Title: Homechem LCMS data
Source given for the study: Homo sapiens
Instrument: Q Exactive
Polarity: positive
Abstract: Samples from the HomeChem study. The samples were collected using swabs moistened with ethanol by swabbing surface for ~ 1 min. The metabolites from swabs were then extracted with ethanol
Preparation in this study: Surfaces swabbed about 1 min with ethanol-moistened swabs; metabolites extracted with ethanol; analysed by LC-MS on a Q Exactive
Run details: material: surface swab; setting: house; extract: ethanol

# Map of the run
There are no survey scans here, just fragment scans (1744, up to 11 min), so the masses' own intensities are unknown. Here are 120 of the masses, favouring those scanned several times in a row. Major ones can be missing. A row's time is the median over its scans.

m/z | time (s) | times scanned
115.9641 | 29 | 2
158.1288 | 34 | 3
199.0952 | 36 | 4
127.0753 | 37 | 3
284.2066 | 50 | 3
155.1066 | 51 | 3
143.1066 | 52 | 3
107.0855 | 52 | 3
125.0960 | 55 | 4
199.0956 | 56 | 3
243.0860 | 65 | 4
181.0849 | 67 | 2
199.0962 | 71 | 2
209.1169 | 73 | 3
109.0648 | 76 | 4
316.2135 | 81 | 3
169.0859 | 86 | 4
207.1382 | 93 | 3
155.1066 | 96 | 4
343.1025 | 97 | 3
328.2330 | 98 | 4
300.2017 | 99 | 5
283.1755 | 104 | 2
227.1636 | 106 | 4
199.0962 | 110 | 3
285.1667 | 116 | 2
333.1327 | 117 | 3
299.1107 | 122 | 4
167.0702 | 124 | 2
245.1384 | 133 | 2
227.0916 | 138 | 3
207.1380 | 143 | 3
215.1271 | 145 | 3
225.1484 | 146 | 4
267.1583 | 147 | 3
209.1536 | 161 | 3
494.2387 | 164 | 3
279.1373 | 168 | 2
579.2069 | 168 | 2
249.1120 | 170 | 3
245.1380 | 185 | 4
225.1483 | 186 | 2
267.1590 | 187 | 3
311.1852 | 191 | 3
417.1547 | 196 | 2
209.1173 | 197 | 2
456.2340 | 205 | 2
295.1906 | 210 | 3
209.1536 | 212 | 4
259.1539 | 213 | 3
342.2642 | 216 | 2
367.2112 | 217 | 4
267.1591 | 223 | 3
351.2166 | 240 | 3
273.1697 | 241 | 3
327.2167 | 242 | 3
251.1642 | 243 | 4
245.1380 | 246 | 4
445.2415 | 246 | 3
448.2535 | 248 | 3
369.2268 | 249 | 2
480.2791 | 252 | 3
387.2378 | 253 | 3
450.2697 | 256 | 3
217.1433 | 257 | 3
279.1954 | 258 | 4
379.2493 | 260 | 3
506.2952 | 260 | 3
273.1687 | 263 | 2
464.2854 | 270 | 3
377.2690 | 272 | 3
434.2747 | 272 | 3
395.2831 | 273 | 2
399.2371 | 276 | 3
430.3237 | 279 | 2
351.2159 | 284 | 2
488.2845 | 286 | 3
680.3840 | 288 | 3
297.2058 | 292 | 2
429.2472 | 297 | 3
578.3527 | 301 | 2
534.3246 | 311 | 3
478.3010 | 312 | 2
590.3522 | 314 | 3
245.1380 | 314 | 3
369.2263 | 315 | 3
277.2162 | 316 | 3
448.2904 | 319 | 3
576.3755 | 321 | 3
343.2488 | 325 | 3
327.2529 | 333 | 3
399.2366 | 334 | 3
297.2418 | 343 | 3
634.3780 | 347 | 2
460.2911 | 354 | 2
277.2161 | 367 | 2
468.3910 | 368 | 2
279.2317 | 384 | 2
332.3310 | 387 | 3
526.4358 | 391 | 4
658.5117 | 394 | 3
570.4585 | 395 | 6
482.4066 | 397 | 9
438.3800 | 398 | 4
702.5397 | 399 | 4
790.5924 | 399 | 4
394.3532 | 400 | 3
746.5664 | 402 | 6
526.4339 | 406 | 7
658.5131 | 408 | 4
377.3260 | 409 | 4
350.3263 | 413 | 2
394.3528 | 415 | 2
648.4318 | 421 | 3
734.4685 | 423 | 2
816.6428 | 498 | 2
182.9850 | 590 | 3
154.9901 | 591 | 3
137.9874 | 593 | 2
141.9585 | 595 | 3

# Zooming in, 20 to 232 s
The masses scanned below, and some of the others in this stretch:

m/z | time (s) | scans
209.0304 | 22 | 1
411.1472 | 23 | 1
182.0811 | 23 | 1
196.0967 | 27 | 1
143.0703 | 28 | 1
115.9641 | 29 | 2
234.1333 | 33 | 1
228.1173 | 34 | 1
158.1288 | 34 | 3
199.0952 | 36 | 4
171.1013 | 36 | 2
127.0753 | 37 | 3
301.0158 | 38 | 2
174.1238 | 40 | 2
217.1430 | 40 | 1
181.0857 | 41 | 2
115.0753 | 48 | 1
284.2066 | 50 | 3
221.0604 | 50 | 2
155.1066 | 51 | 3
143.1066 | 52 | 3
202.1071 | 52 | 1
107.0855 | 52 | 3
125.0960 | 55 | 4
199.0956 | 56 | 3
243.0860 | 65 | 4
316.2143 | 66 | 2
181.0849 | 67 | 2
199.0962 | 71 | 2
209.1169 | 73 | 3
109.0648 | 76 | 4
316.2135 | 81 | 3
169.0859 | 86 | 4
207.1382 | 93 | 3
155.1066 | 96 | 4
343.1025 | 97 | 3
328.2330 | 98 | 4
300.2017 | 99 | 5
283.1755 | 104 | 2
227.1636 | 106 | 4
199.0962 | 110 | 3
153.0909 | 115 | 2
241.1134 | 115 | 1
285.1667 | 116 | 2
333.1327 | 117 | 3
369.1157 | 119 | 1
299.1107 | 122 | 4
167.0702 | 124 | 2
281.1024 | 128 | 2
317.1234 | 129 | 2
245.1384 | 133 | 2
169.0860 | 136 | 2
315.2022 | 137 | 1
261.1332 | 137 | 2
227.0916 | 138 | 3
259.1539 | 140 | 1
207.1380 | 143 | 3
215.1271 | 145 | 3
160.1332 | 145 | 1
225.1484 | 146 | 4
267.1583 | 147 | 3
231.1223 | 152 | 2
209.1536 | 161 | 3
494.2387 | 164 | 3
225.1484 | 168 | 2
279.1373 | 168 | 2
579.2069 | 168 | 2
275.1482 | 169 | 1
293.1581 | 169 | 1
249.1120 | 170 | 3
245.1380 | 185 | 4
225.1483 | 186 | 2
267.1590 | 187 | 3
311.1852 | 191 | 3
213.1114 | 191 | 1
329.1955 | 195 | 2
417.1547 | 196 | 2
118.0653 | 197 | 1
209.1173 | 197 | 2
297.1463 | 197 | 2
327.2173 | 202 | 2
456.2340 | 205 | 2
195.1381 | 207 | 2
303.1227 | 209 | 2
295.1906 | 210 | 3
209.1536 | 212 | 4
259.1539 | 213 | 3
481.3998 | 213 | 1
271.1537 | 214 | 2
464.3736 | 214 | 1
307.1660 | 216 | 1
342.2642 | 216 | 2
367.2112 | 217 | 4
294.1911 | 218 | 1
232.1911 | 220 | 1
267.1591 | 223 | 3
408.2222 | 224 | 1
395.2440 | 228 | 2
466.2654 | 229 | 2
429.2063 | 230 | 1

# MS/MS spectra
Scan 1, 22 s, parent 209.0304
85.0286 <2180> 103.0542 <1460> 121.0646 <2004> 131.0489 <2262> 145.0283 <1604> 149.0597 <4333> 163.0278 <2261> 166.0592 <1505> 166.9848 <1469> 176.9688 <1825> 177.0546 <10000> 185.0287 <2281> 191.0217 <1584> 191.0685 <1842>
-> Small ions: 85.0286 C4H5O2+. No formula scored well. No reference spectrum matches.

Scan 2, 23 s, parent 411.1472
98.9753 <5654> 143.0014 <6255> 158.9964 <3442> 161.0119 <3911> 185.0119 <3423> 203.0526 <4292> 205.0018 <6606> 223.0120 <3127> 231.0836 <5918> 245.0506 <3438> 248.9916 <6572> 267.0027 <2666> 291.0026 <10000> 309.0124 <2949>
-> Tentative composition C15H24N4NaO8+. Another ion of the same compound would help confirm this. Much of the strong signal is not assigned to this ion.

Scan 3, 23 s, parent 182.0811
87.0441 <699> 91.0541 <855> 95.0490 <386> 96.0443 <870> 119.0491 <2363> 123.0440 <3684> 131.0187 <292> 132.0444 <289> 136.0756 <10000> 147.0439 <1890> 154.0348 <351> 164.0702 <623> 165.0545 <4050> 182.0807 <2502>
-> Putatively Tyrosine (C9H11NO3, [M+H]+): NC(Cc1ccc(O)cc1)C(=O)O.
Annotated peaks: 182.0807 C9H12NO3+ (precursor); 165.0545 C9H9O3+ (NH3 lost); 147.0439 C9H7O2+ (H2O + NH3 lost); 136.0756 C8H10NO+ (CH2O2 lost); 123.0440 C7H7O2+ (C2H5NO lost); 119.0491 C8H7O+ (CH5NO2 lost); 95.0490 C6H7O+ (C3H5NO2 lost); 91.0541 C7H7+ (C2H5NO3 lost)

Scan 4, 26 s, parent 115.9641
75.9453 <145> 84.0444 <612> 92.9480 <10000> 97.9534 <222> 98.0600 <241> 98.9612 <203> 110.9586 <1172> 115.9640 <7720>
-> Reads as inorganic or metal-containing ion. Confidence 0.80.

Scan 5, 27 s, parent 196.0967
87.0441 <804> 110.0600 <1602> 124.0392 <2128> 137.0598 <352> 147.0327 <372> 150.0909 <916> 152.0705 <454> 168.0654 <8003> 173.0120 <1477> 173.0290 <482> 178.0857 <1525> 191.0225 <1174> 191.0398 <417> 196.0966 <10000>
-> The ion is C10H14NO3+. Confidence 0.99.
Annotated peaks: 196.0966 C10H14NO3+ (precursor); 178.0857 C10H12NO2+ (H2O lost); 168.0654 C8H10NO3+ (C2H4 lost); 152.0705 C8H10NO2+ (C2H4O lost); 150.0909 C9H12NO+ (CH2O2 lost); 137.0598 C8H9O2+ (C2H5NO lost); 124.0392 C6H6NO2+ (C4H8O lost); 110.0600 C6H8NO+ (C4H6O2 lost); 87.0441 C4H7O2+

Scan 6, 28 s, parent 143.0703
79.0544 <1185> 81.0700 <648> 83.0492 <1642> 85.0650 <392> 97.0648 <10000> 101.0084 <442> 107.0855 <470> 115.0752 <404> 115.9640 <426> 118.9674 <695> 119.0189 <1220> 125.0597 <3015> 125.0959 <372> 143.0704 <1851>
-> The ion is C7H11O3+. Confidence 1.00.
Annotated peaks: 143.0704 C7H11O3+ (precursor); 125.0597 C7H9O2+ (H2O lost); 115.0752 C6H11O2+ (CO lost); 97.0648 C6H9O+ (CH2O2 lost); 83.0492 C5H7O+ (C2H4O2 lost); 81.0700 C6H9+ (CH2O3 lost); 79.0544 C6H7+ (CH2O2 + H2O lost)

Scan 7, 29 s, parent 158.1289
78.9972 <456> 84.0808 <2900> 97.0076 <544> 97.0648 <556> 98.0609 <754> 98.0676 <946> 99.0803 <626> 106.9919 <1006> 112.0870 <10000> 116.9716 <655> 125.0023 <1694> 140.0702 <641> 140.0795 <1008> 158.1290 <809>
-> The ion is C7H16N3O+. Confidence 0.98.
Annotated peaks: 158.1290 C7H16N3O+ (precursor); 112.0870 C5H10N3+ (C2H6O lost); 99.0803 C6H11O+ (CH5N3 lost); 98.0609 C5H8NO+ (C2H8N2 lost); 97.0648 C6H9O+ (CH7N3 lost); 84.0808 C5H10N+ (C2H6N2O lost)

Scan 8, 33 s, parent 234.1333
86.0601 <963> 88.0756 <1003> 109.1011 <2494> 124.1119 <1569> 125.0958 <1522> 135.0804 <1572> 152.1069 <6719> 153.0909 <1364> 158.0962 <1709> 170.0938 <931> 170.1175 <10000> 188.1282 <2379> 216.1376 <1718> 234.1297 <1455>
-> Likely formula C10H19NO5 ([M+H]+, ion C10H20NO5+). Confidence 0.98. Class: Carboxylic acids and derivatives.
Annotated peaks: 188.1282 C9H18NO3+ (CH2O2 lost); 170.1175 C9H16NO2+ (CH2O2 + H2O lost); 153.0909 C9H13O2+; 152.1069 C9H14NO+; 124.1119 C8H14N+; 109.1011 C8H13+; 88.0756 C4H10NO+; 86.0601 C4H8NO+
Ranked candidates for C10H19NO5 [M+H]+: 0.09 NC(CCCCCC(O)CC(=O)O)C(=O)O (in silico); 0.08 NC(C(=O)O)C(O)CCCCCCC(=O)O (in silico); 0.83 not listed

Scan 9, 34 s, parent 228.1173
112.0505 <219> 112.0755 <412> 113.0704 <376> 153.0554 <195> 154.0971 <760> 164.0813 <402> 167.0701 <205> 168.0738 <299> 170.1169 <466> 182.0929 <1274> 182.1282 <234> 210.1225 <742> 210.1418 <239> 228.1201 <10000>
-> Small ions: 154.0971 C7H12N3O+, 113.0704 C5H9N2O+, 112.0505 C4H6N3O+. No formula scored well. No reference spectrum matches.

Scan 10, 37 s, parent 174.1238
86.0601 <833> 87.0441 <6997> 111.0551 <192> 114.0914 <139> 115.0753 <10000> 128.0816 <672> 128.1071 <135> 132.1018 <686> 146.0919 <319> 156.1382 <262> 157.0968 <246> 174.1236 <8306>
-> Likely formula C7H15N3O2 ([M+H]+, ion C7H16N3O2+). Confidence 0.99.
Annotated peaks: 174.1236 C7H16N3O2+ (precursor); 132.1018 C6H14NO2+ (CH2N2 lost); 128.0816 C5H10N3O+ (C2H6O lost); 115.0753 C6H11O2+ (CH5N3 lost); 87.0441 C4H7O2+ (C3H9N3 lost); 86.0601 C4H8NO+ (C3H8N2O lost)
Ranked candidates for C7H15N3O2 [M+H]+: 0.17 ethyl 4-(diaminomethylideneamino)butanoate, CCOC(=O)CCCNC(=N)N (in silico); 0.83 not listed

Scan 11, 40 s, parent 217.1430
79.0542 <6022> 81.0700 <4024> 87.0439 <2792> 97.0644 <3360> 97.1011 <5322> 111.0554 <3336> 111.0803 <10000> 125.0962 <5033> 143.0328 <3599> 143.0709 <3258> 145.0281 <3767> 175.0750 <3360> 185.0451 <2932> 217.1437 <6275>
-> Tentative composition C11H21O4+. Confidence 0.89.
Annotated peaks: 217.1437 C11H21O4+ (precursor); 143.0709 C7H11O3+ (C4H10O lost); 111.0803 C7H11O+; 97.1011 C7H13+; 97.0644 C6H9O+; 87.0439 C4H7O2+; 81.0700 C6H9+; 79.0542 C6H7+

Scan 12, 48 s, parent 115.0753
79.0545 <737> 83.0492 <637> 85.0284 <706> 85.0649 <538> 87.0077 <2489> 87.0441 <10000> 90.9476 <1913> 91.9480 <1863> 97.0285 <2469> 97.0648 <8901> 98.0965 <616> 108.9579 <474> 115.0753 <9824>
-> Likely formula C6H10O2 ([M+H]+, ion C6H11O2+). Confidence 0.97.
Annotated peaks: 115.0753 C6H11O2+ (precursor); 97.0648 C6H9O+ (H2O lost); 87.0441 C4H7O2+ (C2H4 lost); 85.0649 C5H9O+ (CH2O lost); 85.0284 C4H5O2+ (C2H6 lost); 83.0492 C5H7O+ (CH4O lost); 79.0545 C6H7+ (2 H2O lost)
Ranked candidates for C6H10O2 [M+H]+: 0.07 3-hexenoic acid, CCC=CCC(=O)O; 0.06 Adipaldehyde, O=CCCCCC=O; 0.05 4-methyl-2-oxopentanal, CC(C)CC(=O)C=O; 0.05 2,3-hexanedione, CCCC(=O)C(C)=O; 0.04 Hexane-2,5-dione, CC(=O)CCC(C)=O; 0.73 not listed

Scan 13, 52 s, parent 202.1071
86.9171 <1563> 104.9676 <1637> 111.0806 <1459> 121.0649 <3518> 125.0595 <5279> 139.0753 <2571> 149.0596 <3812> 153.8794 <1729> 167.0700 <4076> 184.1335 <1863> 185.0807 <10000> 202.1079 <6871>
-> The ion is C9H16NO4+. Confidence 1.00.
Annotated peaks: 202.1079 C9H16NO4+ (precursor); 185.0807 C9H13O4+ (NH3 lost); 167.0700 C9H11O3+ (H2O + NH3 lost); 149.0596 C9H9O2+ (2 H2O + NH3 lost); 139.0753 C8H11O2+ (CH5NO2 lost); 125.0595 C7H9O2+ (C2H7NO2 lost); 121.0649 C8H9O+; 111.0806 C7H11O+ (C2H5NO3 lost)

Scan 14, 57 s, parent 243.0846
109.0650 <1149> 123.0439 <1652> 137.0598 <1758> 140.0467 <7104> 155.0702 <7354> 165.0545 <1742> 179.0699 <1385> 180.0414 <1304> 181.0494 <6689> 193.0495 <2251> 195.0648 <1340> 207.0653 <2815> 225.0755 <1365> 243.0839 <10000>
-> Small ions: 155.0702 C8H11O3+, 123.0439 C7H7O2+, 109.0650 C7H9O+. No formula scored well. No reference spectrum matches.

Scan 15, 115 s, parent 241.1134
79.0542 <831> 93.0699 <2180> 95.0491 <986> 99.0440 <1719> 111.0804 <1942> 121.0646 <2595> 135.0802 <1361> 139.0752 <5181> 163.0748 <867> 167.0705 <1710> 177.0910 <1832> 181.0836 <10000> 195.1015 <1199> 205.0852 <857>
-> No formula scored well. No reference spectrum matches.

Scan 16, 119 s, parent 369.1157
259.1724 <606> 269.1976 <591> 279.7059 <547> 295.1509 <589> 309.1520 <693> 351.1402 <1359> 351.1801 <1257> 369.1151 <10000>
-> Tentative composition C17H21O9+. A better scan would help confirm this.

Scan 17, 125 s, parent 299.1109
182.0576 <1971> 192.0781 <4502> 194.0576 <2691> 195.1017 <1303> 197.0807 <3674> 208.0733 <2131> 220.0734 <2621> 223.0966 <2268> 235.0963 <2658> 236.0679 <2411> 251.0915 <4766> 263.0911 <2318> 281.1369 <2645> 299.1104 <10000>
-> No formula scored well. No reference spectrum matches.

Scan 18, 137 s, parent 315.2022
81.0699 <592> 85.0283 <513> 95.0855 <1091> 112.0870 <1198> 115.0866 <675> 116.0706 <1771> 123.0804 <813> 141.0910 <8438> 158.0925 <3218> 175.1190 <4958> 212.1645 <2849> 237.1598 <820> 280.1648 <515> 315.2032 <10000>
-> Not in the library, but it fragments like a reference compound (CCC=CC(=O)NC(CCCNC(=N)N)C(=O)O) offset by +58.0419 = +C3H6O. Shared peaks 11, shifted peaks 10. Ion C14H27N4O4+, neutral C14H26N4O4. The scaffold is a hypothesis.
Annotated peaks: 315.2032 C14H27N4O4+ (precursor); 237.1598 C13H21N2O2+ (CH6N2O2 lost); 212.1645 C12H22NO2+; 175.1190 C6H15N4O2+; 158.0925 C6H12N3O2+; 141.0910 C8H13O2+; 116.0706 C5H10NO2+; 115.0866 C5H11N2O+; 112.0870 C5H10N3+

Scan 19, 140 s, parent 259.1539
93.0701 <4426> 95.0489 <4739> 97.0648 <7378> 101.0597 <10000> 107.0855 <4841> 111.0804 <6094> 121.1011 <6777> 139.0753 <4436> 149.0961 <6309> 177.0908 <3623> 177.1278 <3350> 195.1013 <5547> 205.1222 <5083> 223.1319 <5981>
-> Likely formula C13H22O5 ([M+H]+, ion C13H23O5+). Confidence 0.81.
Annotated peaks: 223.1319 C13H19O3+ (2 H2O lost); 205.1222 C13H17O2+ (3 H2O lost); 195.1013 C11H15O3+; 177.1278 C12H17O+; 177.0908 C11H13O2+; 149.0961 C10H13O+; 139.0753 C8H11O2+; 121.1011 C9H13+; 111.0804 C7H11O+; 107.0855 C8H11+; 101.0597 C5H9O2+; 97.0648 C6H9O+; 95.0489 C6H7O+; 93.0701 C7H9+

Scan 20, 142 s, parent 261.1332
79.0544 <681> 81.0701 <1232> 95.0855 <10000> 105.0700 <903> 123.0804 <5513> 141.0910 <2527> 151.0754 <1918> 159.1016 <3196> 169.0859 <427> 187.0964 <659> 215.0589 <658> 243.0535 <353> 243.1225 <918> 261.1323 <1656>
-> Tentative composition C12H21O6+. Confidence 0.63.
Annotated peaks: 261.1323 C12H21O6+ (precursor); 243.1225 C12H19O5+ (H2O lost); 187.0964 C9H15O4+ (C3H6O2 lost); 169.0859 C9H13O3+ (C3H8O3 lost); 159.1016 C8H15O3+; 151.0754 C9H11O2+; 141.0910 C8H13O2+; 123.0804 C8H11O+; 105.0700 C8H9+; 95.0855 C7H11+; 81.0701 C6H9+; 79.0544 C6H7+

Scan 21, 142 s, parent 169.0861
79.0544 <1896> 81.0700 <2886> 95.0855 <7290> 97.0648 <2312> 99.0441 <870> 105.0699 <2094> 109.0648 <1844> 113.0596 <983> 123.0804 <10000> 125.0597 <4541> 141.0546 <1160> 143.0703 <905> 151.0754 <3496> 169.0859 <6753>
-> Level 3: related to the [M+H]+ ion of Terrein, CCCC1CC(=O)C(=O)C1=O, with +CH2 (+14.0157 Da). (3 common, 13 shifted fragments) Formula C9H12O3, [M+H]+. Likely change: one more CH2 (methylated form or homolog). The scaffold is a hypothesis.
Annotated peaks: 169.0859 C9H13O3+ (precursor); 151.0754 C9H11O2+ (H2O lost); 125.0597 C7H9O2+ (C2H4O lost); 123.0804 C8H11O+ (CH2O2 lost); 109.0648 C7H9O+ (C2H4O2 lost); 105.0699 C8H9+ (CH2O2 + H2O lost); 99.0441 C5H7O2+ (C4H6O lost); 97.0648 C6H9O+ (C3H4O2 lost); 95.0855 C7H11+ (C2H2O3 lost); 81.0700 C6H9+ (C3H4O3 lost); 79.0544 C6H7+ (C3H6O3 lost)

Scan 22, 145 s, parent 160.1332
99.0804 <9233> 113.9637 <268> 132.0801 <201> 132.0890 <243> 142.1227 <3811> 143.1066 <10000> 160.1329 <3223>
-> The ion is C8H18NO2+. Confidence 1.00.
Annotated peaks: 160.1329 C8H18NO2+ (precursor); 143.1066 C8H15O2+ (NH3 lost); 142.1227 C8H16NO+ (H2O lost); 99.0804 C6H11O+ (C2H7NO lost)

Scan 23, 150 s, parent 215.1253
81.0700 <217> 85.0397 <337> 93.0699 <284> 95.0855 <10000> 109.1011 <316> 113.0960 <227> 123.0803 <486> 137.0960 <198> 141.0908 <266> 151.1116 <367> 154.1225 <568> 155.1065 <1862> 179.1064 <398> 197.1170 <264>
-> Ranked ion formulas (unconfirmed): C9H20NaO4+ 0.09. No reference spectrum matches.

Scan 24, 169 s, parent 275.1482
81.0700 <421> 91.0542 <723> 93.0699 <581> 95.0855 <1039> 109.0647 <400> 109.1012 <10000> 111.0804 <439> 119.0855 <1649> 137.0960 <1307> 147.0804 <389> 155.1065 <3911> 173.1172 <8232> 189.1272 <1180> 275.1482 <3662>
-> Tentative composition C13H23O6+. Confidence 0.88.
Annotated peaks: 275.1482 C13H23O6+ (precursor); 173.1172 C9H17O3+; 155.1065 C9H15O2+; 137.0960 C9H13O+; 119.0855 C9H11+; 111.0804 C7H11O+; 109.1012 C8H13+; 95.0855 C7H11+; 93.0699 C7H9+; 91.0542 C7H7+; 81.0700 C6H9+

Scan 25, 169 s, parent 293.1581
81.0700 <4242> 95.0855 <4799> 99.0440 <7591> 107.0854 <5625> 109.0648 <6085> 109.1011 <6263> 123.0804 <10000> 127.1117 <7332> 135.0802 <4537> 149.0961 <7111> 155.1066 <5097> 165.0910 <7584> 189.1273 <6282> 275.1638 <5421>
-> A weak lead: MG 10:1;O3, C13H24O7, [M+H]+. A better scan would help confirm this. Confidence 0.64.
Annotated peaks: 165.0910 C10H13O2+; 155.1066 C9H15O2+; 149.0961 C10H13O+; 127.1117 C8H15O+; 123.0804 C8H11O+; 109.1011 C8H13+; 109.0648 C7H9O+; 107.0854 C8H11+; 99.0440 C5H7O2+; 95.0855 C7H11+; 81.0700 C6H9+

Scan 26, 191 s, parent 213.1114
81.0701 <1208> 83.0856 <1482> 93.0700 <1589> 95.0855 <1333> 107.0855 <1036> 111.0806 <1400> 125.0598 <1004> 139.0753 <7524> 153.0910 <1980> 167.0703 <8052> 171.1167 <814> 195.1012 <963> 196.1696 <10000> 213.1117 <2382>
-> The ion is C11H17O4+. Confidence 0.99.
Annotated peaks: 213.1117 C11H17O4+ (precursor); 195.1012 C11H15O3+ (H2O lost); 167.0703 C9H11O3+ (C2H6O lost); 153.0910 C9H13O2+ (C2H4O2 lost); 139.0753 C8H11O2+ (C3H6O2 lost); 125.0598 C7H9O2+ (C4H8O2 lost); 111.0806 C7H11O+; 107.0855 C8H11+; 95.0855 C7H11+; 93.0700 C7H9+; 83.0856 C6H11+; 81.0701 C6H9+

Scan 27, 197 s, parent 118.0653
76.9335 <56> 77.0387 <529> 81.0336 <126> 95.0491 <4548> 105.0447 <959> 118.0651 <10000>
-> Tentative composition C8H8N+.

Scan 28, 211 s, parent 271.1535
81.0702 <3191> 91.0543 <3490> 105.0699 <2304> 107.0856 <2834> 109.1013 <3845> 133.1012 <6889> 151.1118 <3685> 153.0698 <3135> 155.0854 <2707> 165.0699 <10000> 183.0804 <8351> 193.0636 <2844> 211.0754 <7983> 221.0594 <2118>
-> The ion is C14H23O5+. Confidence 0.93.
Annotated peaks: 183.0804 C13H11O+; 155.0854 C12H11+; 153.0698 C12H9+; 151.1118 C10H15O+; 133.1012 C10H13+; 109.1013 C8H13+; 107.0856 C8H11+; 105.0699 C8H9+; 91.0543 C7H7+; 81.0702 C6H9+

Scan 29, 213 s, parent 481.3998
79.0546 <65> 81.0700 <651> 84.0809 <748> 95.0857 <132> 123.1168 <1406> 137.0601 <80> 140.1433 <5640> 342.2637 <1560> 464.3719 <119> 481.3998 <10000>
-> Putatively Bis(2,2,6,6-tetramethyl-4-piperidyl)sebacate (C28H52N2O4, [M+H]+): C(CCCCCCC(=O)OC1CC(C)(C)NC(C)(C)C1)CC(=O)OC1CC(C)(C)NC(C)(C)C1.
Annotated peaks: 481.3998 C28H53N2O4+ (precursor); 464.3719 C28H50NO4+ (NH3 lost); 342.2637 C19H36NO4+; 140.1433 C9H18N+; 123.1168 C9H15+; 84.0809 C5H10N+ tetrahydropyridinium (piperidine type); 81.0700 C6H9+

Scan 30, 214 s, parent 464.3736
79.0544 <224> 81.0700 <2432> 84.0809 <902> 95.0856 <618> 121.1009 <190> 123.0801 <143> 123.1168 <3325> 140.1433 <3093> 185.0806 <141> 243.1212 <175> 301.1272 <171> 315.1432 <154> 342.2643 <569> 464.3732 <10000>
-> Comes out with scan 29, and the two masses fit one molecule, C28H52N2O4, as [M+H]+ there and [M+H-NH3]+ here. So this ion is probably C28H50NO4+.
Annotated peaks: 464.3732 C28H50NO4+ (precursor); 342.2643 C19H36NO4+; 185.0806 C9H13O4+; 140.1433 C9H18N+; 123.1168 C9H15+; 123.0801 C8H11O+; 121.1009 C9H13+; 95.0856 C7H11+; 84.0809 C5H10N+; 81.0700 C6H9+; 79.0544 C6H7+

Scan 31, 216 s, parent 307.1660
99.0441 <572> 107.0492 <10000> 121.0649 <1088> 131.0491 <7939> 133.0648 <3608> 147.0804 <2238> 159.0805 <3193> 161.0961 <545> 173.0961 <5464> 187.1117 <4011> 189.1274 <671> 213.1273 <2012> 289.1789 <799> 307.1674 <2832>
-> Small ions: 121.0649 C8H9O+, 107.0492 C7H7O+, 99.0441 C5H7O2+. Ranked ion formulas (unconfirmed): C16H23N2O4+ 0.24. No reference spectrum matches.

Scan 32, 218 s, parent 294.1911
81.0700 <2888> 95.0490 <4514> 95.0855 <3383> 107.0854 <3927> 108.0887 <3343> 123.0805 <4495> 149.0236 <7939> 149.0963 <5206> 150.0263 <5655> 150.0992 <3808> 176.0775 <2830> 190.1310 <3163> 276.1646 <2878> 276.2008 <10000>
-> Tentative composition C13H28NO6+. A better scan would help confirm this.

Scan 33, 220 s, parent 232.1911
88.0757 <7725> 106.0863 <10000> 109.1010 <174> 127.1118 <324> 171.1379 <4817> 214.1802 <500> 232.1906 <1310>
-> Likely N,N-bis(2-hydroxyethyl)octanamide, CCCCCCCC(=O)N(CCO)CCO (C12H25NO3, [M+H]+). Confidence 0.78. Class: Fatty Acyls.
Annotated peaks: 232.1906 C12H26NO3+ (precursor); 214.1802 C12H24NO2+ (H2O lost); 171.1379 C10H19O2+ (C2H7NO lost); 106.0863 C4H12NO2+; 88.0757 C4H10NO+
Ranked candidates for C12H25NO3 [M+H]+: 0.78 N,N-bis(2-hydroxyethyl)octanamide, CCCCCCCC(=O)N(CCO)CCO; 0.22 not listed

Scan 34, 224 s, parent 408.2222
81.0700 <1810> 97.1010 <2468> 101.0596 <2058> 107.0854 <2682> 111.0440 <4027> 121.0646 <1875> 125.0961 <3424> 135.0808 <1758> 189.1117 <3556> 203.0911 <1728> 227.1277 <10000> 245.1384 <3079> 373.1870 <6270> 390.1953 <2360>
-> Tentative composition C18H34NO9+.
Annotated peaks: 373.1870 C18H29O8+ (H2O + NH3 lost); 245.1384 C12H21O5+; 227.1277 C12H19O4+; 203.0911 C9H15O5+; 189.1117 C9H17O4+; 121.0646 C8H9O+; 111.0440 C6H7O2+; 107.0854 C8H11+; 101.0596 C5H9O2+; 97.1010 C7H13+; 81.0700 C6H9+

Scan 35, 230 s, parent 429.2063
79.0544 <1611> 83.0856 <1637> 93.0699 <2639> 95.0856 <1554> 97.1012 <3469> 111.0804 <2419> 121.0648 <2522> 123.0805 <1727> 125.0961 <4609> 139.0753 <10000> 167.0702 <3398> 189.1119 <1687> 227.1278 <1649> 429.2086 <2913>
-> Ranked ion formulas (unconfirmed): C28H29O4+ 0.89. Under C28H29O4+: fragment formulas: 227.1278 C12H19O4+, 189.1119 C9H17O4+, 167.0702 C9H11O3+, 139.0753 C8H11O2+, 123.0805 C8H11O+, 121.0648 C8H9O+, 111.0804 C7H11O+, 97.1012 C7H13+, 95.0856 C7H11+, 93.0699 C7H9+, 83.0856 C6H11+, 79.0544 C6H7+. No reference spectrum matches.

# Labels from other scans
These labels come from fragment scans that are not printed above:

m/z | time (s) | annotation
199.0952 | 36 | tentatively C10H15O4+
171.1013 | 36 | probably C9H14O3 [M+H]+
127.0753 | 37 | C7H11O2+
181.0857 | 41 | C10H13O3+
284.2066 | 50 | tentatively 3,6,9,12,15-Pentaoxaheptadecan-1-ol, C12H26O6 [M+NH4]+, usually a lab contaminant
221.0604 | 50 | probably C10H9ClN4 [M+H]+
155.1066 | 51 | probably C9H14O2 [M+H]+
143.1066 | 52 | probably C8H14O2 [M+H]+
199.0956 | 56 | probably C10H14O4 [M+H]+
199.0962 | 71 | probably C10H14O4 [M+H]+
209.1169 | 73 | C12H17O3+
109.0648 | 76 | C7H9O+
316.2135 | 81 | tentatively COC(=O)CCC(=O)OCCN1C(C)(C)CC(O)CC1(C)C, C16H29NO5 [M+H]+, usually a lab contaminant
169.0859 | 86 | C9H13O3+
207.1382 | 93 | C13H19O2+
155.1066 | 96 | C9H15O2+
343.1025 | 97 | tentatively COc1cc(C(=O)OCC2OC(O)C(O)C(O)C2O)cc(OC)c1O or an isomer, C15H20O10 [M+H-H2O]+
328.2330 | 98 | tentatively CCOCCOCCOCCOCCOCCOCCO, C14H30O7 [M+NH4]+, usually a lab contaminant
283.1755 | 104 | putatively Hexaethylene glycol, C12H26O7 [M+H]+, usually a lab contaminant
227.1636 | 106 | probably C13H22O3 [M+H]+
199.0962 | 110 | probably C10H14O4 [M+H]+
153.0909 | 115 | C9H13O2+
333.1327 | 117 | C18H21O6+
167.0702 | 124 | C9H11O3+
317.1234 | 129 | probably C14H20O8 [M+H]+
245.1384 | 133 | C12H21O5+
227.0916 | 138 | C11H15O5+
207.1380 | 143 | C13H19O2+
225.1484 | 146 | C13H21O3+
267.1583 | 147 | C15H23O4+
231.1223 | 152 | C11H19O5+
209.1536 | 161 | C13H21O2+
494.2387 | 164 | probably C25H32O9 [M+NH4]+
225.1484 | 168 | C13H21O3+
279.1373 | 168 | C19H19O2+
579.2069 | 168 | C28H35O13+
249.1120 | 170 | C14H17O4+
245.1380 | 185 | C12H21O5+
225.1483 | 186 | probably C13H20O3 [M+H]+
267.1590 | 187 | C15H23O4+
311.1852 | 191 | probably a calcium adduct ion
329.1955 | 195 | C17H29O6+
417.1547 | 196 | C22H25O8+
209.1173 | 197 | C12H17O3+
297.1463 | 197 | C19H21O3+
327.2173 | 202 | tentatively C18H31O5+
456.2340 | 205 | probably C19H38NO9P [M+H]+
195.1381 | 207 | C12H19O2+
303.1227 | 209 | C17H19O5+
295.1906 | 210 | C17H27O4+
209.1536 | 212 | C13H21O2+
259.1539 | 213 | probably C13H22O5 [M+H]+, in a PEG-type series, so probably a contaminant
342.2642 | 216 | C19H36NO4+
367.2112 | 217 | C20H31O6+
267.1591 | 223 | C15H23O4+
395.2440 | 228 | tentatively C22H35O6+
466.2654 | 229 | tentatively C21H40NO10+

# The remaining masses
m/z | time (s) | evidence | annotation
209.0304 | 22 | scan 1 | not assigned
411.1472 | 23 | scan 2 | tentatively C15H24N4NaO8+ (the spectrum may be mixed)
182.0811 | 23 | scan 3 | putatively Tyrosine, C9H11NO3 [M+H]+
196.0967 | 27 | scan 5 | C10H14NO3+
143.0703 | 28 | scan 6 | C7H11O3+
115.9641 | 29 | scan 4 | probably an inorganic or metal-containing ion
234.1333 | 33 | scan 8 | probably C10H19NO5 [M+H]+
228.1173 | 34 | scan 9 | not assigned
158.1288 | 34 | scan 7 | C7H16N3O+
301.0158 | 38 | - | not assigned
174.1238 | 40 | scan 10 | probably C7H15N3O2 [M+H]+
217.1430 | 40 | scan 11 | tentatively C11H21O4+
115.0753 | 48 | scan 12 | probably C6H10O2 [M+H]+
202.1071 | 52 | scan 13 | C9H16NO4+
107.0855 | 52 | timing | probably [M+H-2H2O]+ of the molecule that gives 143.1066 (C8H14O2)
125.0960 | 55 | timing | probably [M+H-H2O]+ of the molecule that gives 143.1066 (C8H14O2)
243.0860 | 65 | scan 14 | not assigned
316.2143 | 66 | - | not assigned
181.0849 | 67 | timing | probably [M+H-H2O]+ of the molecule that gives 199.0962 (C10H14O4)
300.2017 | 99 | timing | probably [M+NH4]+ of the molecule that gives 283.1755 (putatively Hexaethylene glycol), usually a lab contaminant
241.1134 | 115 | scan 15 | not assigned
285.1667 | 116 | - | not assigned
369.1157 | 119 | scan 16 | tentatively C17H21O9+
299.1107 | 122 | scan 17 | not assigned
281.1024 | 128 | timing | probably [M+H-2H2O]+ of the molecule that gives 317.1234 (C14H20O8)
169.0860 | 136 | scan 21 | probably C9H12O3 [M+H]+
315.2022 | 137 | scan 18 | C14H27N4O4+
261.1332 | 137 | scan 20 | tentatively C12H21O6+
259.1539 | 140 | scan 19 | probably C13H22O5 [M+H]+
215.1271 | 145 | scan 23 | not assigned
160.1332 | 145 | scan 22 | C8H18NO2+
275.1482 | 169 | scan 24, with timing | probably [M+H-H2O]+ of the molecule that gives 293.1581 (tentatively MG 10:1;O3)
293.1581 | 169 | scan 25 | tentatively MG 10:1;O3, C13H24O7 [M+H]+
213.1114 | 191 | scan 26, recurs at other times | C11H17O4+ (perhaps background, or a peak's tail)
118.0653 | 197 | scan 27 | tentatively C8H8N+
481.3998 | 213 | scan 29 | putatively Bis(2,2,6,6-tetramethyl-4-piperidyl)sebacate, C28H52N2O4 [M+H]+, usually a lab contaminant
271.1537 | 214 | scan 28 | C14H23O5+
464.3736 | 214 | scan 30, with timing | probably [M+H-NH3]+ of the molecule that gives 481.3998 (putatively Bis(2,2,6,6-tetramethyl-4-piperidyl)sebacate), usually a lab contaminant
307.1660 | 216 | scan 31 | not assigned
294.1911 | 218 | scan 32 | tentatively C13H28NO6+
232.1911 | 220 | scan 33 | likely N,N-bis(2-hydroxyethyl)octanamide, C12H25NO3 [M+H]+, usually a lab contaminant
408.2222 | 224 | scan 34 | tentatively C18H34NO9+
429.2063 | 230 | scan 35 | not assigned

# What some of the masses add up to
- At 52 s, 3 masses probably come from one molecule, C8H14O2: 143.1066 [M+H]+, 125.0960 [M+H-H2O]+ and 107.0855 [M+H-2H2O]+.
- At 71 s, 2 masses probably come from one molecule, C10H14O4: 199.0962 [M+H]+ and 181.0849 [M+H-H2O]+.
- At 104 s, 2 masses probably come from one molecule, putatively Hexaethylene glycol (C12H26O7), usually a lab contaminant: 283.1755 [M+H]+ and 300.2017 [M+NH4]+.
- At 129 s, 2 masses probably come from one molecule, C14H20O8: 317.1234 [M+H]+ and 281.1024 [M+H-2H2O]+.
- At 169 s, 2 masses probably come from one molecule, tentatively MG 10:1;O3 (C13H24O7): 293.1581 [M+H]+ and 275.1482 [M+H-H2O]+.
- At 213 s, 2 masses probably come from one molecule, putatively Bis(2,2,6,6-tetramethyl-4-piperidyl)sebacate (C28H52N2O4), usually a lab contaminant: 481.3998 [M+H]+ and 464.3736 [M+H-NH3]+.